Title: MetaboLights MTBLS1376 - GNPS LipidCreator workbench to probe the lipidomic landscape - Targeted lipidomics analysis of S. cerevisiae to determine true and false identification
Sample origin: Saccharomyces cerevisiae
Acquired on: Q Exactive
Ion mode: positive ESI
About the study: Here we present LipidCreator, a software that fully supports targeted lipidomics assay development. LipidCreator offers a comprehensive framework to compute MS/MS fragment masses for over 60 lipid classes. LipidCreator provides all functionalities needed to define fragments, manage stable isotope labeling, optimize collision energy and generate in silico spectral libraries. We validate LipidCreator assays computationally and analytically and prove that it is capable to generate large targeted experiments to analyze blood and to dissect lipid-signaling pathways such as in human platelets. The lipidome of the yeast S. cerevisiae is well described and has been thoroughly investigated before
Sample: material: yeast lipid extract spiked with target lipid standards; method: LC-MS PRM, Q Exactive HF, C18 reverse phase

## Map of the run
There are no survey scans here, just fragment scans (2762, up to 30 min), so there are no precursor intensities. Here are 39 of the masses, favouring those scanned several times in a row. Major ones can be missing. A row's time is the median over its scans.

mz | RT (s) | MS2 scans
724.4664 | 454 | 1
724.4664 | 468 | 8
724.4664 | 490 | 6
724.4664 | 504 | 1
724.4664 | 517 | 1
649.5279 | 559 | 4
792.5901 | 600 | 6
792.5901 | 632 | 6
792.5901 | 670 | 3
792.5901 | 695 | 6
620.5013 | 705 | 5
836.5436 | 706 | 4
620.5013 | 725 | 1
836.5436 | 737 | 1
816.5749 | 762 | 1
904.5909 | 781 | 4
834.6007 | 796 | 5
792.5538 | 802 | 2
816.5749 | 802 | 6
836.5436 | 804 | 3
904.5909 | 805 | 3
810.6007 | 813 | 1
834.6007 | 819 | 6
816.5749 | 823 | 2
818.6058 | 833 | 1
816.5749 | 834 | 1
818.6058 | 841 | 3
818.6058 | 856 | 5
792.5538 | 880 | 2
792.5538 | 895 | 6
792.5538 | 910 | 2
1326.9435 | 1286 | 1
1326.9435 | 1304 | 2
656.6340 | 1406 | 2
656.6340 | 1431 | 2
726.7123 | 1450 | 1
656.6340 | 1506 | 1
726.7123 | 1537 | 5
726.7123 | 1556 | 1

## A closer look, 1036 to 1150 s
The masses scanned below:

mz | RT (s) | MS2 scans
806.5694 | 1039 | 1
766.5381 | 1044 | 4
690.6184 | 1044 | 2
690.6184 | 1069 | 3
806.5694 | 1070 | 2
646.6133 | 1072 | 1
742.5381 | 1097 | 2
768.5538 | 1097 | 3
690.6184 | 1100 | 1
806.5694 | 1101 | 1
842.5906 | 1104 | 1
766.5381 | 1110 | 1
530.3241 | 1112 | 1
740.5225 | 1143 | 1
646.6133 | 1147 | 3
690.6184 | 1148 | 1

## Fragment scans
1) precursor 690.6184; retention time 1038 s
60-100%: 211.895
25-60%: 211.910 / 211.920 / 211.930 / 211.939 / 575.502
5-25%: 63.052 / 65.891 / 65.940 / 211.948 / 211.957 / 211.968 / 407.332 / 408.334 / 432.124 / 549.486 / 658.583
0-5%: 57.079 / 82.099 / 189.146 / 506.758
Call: Likely inorganic or metal-containing ion. Confidence 0.80.

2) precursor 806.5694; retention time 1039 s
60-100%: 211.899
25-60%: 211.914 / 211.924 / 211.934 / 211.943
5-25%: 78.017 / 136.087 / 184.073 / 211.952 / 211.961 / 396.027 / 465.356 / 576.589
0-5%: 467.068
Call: Ion formula probably C46H81NO8P+. Much of the strong signal is not assigned to this ion.

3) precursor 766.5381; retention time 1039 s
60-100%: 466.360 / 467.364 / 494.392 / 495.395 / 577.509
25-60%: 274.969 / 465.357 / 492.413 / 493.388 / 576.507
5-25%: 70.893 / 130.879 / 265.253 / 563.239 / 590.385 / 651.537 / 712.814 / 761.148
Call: Ion formula probably C43H77NO8P+.

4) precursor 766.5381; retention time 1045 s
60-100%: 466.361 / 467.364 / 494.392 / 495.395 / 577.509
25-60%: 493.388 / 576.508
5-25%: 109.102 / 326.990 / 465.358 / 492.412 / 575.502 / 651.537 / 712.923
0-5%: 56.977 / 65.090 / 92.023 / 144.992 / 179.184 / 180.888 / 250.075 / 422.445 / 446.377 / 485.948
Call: Ion formula probably C43H77NO8P+.

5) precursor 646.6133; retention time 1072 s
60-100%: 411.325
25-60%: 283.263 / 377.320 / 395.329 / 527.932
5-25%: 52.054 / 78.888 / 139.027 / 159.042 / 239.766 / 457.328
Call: Likely inorganic or metal-containing ion. A better scan would help confirm this. Confidence 0.78.

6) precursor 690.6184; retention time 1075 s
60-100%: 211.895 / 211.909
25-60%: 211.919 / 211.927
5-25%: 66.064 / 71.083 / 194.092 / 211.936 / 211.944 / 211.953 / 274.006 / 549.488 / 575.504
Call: Likely inorganic or metal-containing ion. Confidence 0.80.

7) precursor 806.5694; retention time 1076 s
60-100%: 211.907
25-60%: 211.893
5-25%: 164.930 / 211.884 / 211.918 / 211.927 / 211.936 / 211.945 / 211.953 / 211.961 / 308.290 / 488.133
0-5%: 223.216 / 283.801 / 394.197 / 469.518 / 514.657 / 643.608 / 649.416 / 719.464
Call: Ion formula probably C46H81NO8P+. Much of the strong signal is not assigned to this ion.

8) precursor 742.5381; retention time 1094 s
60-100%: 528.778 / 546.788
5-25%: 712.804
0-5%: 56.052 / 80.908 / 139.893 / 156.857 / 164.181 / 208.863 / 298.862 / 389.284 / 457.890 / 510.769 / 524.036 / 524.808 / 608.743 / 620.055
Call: Ion formula probably C41H77NO8P+. This spectrum alone may not be enough to confirm it. Much of the strong signal is not assigned to this ion.

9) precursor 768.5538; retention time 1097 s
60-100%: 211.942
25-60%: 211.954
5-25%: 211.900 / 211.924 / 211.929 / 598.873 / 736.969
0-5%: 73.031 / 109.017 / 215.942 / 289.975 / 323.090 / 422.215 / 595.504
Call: Ion formula probably C43H79NO8P+. Much of the strong signal is not assigned to this ion.

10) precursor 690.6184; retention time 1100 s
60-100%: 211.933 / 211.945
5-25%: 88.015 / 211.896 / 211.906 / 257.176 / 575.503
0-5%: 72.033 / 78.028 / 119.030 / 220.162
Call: Likely inorganic or metal-containing ion. Confidence 0.80.

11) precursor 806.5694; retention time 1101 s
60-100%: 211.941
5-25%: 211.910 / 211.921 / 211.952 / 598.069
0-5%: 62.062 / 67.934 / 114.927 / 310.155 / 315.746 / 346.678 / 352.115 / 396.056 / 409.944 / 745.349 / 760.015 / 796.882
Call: Ion formula probably C46H81NO8P+. A better scan would help confirm this. Much of the strong signal is not assigned to this ion.

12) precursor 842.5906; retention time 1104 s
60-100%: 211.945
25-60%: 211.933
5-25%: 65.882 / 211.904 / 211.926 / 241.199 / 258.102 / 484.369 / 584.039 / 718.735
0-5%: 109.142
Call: Ion formula probably C46H85NO10P+. Much of the strong signal is not assigned to this ion.

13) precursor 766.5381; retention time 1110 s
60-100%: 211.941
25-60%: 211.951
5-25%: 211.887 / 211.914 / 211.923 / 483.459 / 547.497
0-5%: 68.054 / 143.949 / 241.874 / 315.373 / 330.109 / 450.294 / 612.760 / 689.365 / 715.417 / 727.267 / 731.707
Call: Ion formula probably C43H77NO8P+. A better scan would help confirm this. Much of the strong signal is not assigned to this ion.

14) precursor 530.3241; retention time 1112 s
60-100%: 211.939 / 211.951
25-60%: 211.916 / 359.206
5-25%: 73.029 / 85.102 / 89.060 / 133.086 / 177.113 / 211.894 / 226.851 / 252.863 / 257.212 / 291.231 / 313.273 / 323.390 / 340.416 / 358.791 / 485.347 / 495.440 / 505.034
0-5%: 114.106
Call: By mass alone: 133.086 C6H13O3+, 89.060 C4H9O2+, 73.029 C3H5O2+. No formula scored well. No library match.

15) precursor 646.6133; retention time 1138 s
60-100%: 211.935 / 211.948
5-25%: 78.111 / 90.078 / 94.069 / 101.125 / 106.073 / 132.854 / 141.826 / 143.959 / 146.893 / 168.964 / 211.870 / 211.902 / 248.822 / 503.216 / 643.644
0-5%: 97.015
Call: Likely inorganic or metal-containing ion. Confidence 0.65.

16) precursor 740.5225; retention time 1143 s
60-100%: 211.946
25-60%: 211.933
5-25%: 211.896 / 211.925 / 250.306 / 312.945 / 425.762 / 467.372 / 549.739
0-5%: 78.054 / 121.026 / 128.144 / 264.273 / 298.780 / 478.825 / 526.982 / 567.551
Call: Ion formula probably C41H75NO8P+. A better scan would help confirm this. Much of the strong signal is not assigned to this ion.

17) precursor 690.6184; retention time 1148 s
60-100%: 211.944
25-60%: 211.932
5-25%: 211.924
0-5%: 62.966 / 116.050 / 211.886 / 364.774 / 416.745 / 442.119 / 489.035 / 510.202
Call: Likely inorganic or metal-containing ion. Confidence 0.80.

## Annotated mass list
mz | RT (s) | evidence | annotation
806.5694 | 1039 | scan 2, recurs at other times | tentatively C46H81NO8P+ (the spectrum may be mixed) (perhaps background, or a peak's tail)
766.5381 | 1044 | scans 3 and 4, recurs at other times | tentatively C43H77NO8P+ (perhaps background, or a peak's tail)
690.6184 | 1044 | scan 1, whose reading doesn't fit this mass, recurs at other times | no label (perhaps background, or a peak's tail)
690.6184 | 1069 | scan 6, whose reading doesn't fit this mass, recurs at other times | no label (perhaps background, or a peak's tail)
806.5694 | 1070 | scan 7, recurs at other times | tentatively C46H81NO8P+ (the spectrum may be mixed) (perhaps background, or a peak's tail)
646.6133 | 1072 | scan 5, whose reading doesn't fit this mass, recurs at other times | no label (perhaps background, or a peak's tail)
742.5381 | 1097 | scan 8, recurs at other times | tentatively C41H77NO8P+ (the spectrum may be mixed) (perhaps background, or a peak's tail)
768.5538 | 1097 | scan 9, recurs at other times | tentatively C43H79NO8P+ (the spectrum may be mixed) (perhaps background, or a peak's tail)
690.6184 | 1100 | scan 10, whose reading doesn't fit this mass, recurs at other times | no label (perhaps background, or a peak's tail)
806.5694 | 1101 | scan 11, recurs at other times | tentatively C46H81NO8P+ (the spectrum may be mixed) (perhaps background, or a peak's tail)
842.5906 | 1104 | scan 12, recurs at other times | tentatively C46H85NO10P+ (the spectrum may be mixed) (perhaps background, or a peak's tail)
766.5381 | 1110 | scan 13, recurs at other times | tentatively C43H77NO8P+ (the spectrum may be mixed) (perhaps background, or a peak's tail)
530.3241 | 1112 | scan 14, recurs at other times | no label (perhaps background, or a peak's tail)
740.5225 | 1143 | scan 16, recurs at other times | tentatively C41H75NO8P+ (the spectrum may be mixed) (perhaps background, or a peak's tail)
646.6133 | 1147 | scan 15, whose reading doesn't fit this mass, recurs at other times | no label (perhaps background, or a peak's tail)
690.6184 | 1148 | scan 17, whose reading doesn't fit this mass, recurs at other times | no label (perhaps background, or a peak's tail)